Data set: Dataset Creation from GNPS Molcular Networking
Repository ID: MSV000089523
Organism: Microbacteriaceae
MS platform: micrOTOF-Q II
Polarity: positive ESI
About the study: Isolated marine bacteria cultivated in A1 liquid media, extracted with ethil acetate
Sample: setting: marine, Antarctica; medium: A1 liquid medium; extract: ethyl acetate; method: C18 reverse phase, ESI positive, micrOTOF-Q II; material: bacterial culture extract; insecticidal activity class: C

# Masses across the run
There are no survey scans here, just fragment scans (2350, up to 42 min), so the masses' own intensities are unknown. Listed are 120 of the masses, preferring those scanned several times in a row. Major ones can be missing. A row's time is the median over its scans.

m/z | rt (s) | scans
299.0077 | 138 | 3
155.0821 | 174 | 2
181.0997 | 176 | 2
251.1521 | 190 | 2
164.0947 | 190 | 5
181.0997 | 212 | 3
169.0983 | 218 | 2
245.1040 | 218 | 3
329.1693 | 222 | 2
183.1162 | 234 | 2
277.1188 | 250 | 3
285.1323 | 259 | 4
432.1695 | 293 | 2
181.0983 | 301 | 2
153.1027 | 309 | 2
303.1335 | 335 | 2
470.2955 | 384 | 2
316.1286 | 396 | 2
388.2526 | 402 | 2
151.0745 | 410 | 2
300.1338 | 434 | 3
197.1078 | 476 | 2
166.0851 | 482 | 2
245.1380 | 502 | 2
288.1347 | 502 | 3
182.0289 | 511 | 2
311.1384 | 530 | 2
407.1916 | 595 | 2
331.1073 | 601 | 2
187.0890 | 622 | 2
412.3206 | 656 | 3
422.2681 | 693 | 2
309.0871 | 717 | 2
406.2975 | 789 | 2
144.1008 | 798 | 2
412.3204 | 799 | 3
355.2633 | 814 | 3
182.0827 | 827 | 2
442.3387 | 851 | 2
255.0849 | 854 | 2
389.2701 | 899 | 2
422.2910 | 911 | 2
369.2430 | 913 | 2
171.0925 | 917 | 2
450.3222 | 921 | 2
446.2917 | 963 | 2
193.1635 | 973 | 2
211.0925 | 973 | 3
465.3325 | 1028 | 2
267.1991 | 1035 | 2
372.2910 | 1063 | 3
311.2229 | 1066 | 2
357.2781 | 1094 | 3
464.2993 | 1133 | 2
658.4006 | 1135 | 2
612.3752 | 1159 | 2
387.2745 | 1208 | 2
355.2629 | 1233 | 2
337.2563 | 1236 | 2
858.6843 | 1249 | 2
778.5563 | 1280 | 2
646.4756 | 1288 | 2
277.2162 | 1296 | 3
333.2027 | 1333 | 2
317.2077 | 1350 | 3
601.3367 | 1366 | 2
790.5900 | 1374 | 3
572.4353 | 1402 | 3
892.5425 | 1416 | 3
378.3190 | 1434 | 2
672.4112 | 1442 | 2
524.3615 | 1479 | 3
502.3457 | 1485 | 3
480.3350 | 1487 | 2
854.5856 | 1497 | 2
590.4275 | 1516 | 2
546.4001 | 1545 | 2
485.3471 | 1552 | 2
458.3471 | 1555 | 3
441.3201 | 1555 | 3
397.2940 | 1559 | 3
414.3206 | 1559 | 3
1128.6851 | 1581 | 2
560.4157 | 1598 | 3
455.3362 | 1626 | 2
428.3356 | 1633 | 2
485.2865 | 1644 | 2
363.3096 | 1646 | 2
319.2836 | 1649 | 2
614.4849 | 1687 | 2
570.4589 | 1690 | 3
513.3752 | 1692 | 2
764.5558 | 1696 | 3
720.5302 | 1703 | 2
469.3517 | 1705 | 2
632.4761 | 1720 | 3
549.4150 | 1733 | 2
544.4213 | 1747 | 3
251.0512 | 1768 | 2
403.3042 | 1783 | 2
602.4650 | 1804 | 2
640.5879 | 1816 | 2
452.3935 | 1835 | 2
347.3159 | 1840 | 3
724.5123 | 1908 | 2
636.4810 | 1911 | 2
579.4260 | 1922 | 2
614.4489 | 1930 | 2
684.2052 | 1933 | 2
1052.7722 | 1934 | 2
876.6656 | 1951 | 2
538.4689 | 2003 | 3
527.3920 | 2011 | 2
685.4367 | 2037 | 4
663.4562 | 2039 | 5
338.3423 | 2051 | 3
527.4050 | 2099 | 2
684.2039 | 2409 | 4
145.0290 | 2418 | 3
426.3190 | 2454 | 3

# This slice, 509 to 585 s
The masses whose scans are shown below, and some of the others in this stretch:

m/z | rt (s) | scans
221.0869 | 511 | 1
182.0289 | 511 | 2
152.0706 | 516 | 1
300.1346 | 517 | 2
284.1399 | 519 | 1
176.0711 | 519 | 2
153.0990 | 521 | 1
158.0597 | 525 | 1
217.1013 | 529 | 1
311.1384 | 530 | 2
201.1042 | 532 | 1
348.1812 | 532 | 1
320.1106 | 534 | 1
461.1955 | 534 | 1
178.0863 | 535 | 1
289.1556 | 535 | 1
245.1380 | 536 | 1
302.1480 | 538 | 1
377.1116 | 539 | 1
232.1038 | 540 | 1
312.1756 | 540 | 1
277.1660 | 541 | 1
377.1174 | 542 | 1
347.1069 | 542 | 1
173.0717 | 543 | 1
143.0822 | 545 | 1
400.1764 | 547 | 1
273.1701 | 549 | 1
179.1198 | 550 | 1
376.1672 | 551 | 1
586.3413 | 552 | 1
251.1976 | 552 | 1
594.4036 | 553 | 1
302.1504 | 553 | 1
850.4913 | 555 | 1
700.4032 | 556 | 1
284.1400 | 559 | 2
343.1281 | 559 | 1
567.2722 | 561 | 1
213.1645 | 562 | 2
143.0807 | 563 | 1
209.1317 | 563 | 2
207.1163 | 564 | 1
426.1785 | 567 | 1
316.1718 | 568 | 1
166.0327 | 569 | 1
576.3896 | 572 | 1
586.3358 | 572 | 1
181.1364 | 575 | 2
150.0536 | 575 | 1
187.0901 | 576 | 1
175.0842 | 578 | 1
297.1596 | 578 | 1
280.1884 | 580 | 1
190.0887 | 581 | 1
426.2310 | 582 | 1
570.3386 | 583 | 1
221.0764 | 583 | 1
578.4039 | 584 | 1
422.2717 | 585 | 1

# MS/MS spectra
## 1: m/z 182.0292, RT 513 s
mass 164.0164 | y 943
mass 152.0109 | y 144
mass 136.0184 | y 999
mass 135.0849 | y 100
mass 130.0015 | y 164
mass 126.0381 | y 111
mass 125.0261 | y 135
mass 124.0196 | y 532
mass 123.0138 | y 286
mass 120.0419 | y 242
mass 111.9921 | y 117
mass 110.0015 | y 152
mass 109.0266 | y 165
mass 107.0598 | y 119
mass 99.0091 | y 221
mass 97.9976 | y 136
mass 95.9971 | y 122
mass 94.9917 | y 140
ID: Neutral losses: H2O to 164.0164.

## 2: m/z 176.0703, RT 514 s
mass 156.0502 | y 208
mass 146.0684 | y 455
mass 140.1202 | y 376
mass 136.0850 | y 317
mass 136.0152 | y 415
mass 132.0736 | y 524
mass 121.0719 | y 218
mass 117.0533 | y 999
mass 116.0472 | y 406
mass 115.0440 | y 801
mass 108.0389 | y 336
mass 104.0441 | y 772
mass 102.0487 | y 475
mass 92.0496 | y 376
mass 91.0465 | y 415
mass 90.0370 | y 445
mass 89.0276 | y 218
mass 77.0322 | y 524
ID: Neutral losses: C2H4O2 to 116.0472. Fragments with one fitting formula: 92.0496 C6H6N+.

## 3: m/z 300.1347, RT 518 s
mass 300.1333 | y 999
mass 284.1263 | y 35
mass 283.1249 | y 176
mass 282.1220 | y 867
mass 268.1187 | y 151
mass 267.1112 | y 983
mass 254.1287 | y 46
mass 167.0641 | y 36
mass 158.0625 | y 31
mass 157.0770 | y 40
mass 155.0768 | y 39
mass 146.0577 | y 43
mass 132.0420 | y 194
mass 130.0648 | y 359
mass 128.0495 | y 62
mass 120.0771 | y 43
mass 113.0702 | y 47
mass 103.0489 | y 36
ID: Neutral losses: H2O to 282.1220. C16H18N3O3+; most likely C16H17N3O3 as [M+H]+. No structure assigned.

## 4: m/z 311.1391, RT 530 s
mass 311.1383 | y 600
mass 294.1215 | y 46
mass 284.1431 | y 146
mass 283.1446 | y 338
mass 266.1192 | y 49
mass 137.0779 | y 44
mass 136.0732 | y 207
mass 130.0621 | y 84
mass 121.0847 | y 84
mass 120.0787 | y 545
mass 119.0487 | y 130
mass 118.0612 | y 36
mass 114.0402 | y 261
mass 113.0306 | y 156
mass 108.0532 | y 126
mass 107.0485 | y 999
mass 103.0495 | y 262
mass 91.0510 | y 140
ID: Composition C18H19N2O3+; not identified further. This scan alone may not settle the call.

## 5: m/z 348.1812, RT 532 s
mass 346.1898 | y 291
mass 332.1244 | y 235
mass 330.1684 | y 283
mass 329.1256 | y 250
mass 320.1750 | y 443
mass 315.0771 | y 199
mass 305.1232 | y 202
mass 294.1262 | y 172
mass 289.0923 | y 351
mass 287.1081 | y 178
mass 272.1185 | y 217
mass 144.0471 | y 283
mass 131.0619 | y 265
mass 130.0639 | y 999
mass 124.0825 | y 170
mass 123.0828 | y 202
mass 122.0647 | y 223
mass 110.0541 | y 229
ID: Neutral losses: H2O to 330.1684. Fragments with one fitting formula: 130.0639 C9H8N+. Commonly read as 130.0639 (indole methylene), though other structures fit.

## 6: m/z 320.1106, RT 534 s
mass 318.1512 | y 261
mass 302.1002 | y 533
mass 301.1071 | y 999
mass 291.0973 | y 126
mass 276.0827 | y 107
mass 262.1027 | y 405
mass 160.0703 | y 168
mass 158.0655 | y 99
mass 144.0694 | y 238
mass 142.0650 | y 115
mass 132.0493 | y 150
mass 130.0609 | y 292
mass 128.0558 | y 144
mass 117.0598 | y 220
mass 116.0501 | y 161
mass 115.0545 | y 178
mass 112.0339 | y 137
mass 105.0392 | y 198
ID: Fragments with one fitting formula: 142.0650 C10H8N+, 115.0545 C9H7+.

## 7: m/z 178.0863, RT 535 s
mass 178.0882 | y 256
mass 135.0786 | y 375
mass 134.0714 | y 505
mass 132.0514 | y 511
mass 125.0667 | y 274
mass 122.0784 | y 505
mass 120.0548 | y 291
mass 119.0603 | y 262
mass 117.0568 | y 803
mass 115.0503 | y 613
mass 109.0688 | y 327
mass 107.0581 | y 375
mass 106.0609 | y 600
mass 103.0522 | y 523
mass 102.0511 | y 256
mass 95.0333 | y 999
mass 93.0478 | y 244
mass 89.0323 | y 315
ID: Neutral losses: HNCO to 135.0786. Best ion formula, uncertain: C10H12NO2+. Much of the strong signal is not assigned to this ion.

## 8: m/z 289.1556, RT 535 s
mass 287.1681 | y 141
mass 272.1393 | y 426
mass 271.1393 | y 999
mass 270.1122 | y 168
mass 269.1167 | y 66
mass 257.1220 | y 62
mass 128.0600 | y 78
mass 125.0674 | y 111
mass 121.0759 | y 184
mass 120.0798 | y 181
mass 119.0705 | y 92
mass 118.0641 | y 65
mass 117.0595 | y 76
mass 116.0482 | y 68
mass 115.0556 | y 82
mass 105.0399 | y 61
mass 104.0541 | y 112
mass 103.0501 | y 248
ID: Fragment formulas: 121.0759 C7H9N2+, 103.0501 C3H7N2O2+. Best ion formula, uncertain: C16H21N2O3+. Much of the strong signal is not assigned to this ion.

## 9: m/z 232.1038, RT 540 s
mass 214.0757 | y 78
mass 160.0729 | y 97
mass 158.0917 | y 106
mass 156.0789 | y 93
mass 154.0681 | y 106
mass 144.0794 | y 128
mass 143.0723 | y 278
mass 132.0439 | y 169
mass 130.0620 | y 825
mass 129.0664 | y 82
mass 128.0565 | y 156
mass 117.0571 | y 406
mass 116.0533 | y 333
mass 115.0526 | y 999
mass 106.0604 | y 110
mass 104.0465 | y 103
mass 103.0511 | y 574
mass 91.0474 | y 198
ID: Fragments with one fitting formula: 158.0917 C6H12N3O2+.

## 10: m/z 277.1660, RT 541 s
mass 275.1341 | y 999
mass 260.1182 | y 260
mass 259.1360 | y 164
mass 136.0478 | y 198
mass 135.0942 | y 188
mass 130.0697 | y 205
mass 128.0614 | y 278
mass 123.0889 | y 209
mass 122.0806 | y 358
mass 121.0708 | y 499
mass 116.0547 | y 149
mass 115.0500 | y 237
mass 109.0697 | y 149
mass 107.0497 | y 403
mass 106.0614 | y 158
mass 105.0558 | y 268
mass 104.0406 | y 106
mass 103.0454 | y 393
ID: Not annotated.

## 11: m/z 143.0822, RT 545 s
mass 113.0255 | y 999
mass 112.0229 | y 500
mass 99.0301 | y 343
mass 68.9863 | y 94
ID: Best ion formula, uncertain: C6H11N2O2+. This scan alone may not settle the call. Much of the strong signal is not assigned to this ion.

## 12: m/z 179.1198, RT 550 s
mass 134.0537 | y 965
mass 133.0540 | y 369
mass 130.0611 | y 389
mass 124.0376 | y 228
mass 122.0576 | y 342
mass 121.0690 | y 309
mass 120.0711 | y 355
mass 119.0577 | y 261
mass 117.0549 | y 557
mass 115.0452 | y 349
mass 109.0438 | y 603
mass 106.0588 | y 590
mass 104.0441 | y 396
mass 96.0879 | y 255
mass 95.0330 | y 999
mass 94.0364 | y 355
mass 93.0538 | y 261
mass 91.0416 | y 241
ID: Unassigned.

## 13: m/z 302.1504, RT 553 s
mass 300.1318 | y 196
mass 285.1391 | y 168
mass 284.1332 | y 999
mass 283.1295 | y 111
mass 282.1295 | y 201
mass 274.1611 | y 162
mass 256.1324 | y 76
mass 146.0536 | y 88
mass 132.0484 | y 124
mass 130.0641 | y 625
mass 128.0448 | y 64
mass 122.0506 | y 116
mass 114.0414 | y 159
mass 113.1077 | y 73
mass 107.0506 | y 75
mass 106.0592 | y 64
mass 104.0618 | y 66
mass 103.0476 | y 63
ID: Best ion formula, uncertain: C16H20N3O3+. Much of the strong signal is not assigned to this ion.

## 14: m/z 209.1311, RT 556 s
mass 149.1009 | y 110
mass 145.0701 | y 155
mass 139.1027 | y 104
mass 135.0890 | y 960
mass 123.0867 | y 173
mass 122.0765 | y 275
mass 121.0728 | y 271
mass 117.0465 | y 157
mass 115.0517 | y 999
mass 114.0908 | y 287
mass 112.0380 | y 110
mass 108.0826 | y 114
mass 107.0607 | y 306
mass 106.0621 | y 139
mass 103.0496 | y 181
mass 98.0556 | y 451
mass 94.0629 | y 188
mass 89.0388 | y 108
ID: Fragments with one fitting formula: 89.0388 C7H5+.

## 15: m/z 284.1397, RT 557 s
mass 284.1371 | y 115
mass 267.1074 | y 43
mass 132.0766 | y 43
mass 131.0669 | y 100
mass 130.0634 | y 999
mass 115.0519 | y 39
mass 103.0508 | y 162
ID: Composition C16H18N3O2+; not identified further. This scan alone may not settle the call. Much of the strong signal is not assigned to this ion.

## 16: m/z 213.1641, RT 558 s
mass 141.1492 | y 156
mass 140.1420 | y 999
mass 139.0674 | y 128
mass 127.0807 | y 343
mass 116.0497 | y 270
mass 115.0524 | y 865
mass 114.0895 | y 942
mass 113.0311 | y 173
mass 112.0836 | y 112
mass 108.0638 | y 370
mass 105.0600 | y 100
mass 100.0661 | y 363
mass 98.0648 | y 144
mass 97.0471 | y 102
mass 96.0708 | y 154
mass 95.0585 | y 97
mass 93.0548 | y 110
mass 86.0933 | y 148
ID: No annotation.

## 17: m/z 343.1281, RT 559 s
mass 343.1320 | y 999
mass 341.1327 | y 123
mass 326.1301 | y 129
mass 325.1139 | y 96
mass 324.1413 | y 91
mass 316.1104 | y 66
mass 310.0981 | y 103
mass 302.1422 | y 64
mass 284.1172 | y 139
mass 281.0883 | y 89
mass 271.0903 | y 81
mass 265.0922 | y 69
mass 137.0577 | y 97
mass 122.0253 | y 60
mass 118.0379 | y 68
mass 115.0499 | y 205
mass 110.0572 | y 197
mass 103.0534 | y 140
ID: Fragments with one fitting formula: 115.0499 C4H7N2O2+, 103.0534 C8H7+.

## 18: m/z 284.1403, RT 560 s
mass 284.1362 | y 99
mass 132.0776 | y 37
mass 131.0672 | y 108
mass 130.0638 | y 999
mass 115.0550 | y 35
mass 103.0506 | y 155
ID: [M+H]+ of C16H17N3O2; probably cyclo(L-Trp-L-Pro), O=C1NC(Cc2c[nH]c3ccccc23)C(=O)N2CCCC12 or a near isomer. This scan alone may not settle the call. Estimated probability 0.70.

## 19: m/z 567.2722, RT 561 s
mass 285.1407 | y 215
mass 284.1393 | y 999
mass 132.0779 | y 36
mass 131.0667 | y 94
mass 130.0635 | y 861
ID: Elutes with scan 18, and the two masses fit one molecule, C16H17N3O2, as [M+H]+ there and [2M+H]+ here. That would make the ion C32H35N6O4+.

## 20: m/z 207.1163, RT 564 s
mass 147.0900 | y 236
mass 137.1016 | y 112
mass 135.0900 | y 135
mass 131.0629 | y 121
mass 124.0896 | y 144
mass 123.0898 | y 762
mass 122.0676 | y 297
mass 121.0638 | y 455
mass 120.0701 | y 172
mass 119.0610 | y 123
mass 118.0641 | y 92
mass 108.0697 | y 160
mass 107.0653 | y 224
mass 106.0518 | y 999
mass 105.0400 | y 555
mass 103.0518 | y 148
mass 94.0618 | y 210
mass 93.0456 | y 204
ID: Not annotated.

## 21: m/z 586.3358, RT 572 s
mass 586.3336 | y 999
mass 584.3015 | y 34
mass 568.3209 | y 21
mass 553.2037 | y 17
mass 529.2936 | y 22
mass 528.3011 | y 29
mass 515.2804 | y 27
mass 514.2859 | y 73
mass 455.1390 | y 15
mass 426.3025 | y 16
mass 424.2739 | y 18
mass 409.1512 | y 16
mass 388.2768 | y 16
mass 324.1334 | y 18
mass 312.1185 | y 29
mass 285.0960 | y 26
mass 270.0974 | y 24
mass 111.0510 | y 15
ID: Neutral losses: H2O to 568.3209.

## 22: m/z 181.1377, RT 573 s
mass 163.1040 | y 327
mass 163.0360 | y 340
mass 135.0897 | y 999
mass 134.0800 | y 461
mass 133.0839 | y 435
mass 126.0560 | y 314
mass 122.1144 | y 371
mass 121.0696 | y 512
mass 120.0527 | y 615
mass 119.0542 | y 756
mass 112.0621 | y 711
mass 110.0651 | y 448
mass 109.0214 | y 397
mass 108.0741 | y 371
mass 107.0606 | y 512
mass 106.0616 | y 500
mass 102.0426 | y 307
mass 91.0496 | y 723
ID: No annotation.

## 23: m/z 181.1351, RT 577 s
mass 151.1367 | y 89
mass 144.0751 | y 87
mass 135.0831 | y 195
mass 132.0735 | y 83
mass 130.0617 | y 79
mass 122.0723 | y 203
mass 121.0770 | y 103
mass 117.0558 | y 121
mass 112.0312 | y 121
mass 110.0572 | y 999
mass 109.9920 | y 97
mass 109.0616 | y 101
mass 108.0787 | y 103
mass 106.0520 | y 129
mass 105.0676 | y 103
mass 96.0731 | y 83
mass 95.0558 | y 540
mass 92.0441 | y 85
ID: Unassigned.

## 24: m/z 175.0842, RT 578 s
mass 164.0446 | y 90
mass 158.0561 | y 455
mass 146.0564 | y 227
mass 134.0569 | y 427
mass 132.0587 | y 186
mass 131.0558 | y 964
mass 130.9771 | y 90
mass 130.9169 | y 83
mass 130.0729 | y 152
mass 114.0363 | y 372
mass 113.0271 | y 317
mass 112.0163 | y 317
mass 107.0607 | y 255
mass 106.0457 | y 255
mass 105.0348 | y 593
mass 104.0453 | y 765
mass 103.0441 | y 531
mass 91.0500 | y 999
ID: Neutral losses: NH3 to 158.0561.

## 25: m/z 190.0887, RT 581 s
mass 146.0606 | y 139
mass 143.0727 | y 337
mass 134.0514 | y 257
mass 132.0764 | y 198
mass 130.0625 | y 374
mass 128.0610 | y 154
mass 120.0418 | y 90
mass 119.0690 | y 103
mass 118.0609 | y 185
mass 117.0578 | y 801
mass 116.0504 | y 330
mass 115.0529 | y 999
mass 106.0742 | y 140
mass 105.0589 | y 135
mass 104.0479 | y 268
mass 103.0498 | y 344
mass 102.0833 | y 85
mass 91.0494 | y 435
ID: No annotation.

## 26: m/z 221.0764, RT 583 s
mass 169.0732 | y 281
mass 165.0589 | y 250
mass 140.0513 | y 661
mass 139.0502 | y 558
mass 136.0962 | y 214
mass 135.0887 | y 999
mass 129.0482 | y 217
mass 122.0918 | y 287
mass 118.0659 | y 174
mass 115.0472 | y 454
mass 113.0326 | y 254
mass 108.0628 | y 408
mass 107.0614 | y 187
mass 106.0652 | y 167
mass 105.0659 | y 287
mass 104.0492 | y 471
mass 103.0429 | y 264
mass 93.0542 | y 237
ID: Fragments with one fitting formula: 106.0652 C7H8N+, 93.0542 C3H9O3+.

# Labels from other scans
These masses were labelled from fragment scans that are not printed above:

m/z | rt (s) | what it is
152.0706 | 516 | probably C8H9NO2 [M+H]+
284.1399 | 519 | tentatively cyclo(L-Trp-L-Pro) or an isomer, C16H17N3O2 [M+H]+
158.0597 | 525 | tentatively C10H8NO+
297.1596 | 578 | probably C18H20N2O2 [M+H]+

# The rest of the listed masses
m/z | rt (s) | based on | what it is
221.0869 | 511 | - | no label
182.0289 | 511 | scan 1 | no label
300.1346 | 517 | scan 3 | probably C16H17N3O3 [M+H]+
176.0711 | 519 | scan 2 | no label
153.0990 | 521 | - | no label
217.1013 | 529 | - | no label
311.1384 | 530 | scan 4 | probably C18H19N2O3+
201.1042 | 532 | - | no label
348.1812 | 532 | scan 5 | no label
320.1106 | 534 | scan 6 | no label
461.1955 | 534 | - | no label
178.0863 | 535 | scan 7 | tentatively C10H12NO2+ (the spectrum may be mixed)
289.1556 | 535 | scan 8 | tentatively C16H21N2O3+ (the spectrum may be mixed)
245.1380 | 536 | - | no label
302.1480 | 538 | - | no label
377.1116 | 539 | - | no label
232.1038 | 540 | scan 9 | no label
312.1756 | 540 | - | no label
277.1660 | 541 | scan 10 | no label
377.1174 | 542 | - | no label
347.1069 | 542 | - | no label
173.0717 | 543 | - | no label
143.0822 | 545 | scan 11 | tentatively C6H11N2O2+ (the spectrum may be mixed)
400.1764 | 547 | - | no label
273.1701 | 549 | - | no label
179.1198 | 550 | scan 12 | no label
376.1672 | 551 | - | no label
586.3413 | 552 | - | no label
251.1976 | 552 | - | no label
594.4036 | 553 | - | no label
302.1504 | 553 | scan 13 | tentatively C16H20N3O3+ (the spectrum may be mixed)
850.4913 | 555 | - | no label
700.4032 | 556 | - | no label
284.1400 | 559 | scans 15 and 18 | likely cyclo(L-Trp-L-Pro) or an isomer, C16H17N3O2 [M+H]+
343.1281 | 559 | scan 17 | no label
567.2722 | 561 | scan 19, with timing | probably [2M+H]+ of the molecule that gives 284.1400 (likely cyclo(L-Trp-L-Pro) or an isomer)
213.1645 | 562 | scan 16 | no label
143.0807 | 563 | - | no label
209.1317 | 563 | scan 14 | no label
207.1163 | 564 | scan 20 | no label
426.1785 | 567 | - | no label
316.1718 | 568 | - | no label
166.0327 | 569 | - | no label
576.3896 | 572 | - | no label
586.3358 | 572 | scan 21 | no label
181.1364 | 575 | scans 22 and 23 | no label
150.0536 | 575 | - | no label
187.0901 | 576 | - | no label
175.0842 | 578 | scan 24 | no label
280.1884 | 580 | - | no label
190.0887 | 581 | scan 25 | no label
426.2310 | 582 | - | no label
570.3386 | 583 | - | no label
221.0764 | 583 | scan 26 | no label
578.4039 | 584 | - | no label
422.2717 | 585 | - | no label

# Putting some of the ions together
- At 559 s, 2 masses probably come from one molecule, likely cyclo(L-Trp-L-Pro) or an isomer (C16H17N3O2): 284.1400 [M+H]+ and 567.2722 [2M+H]+.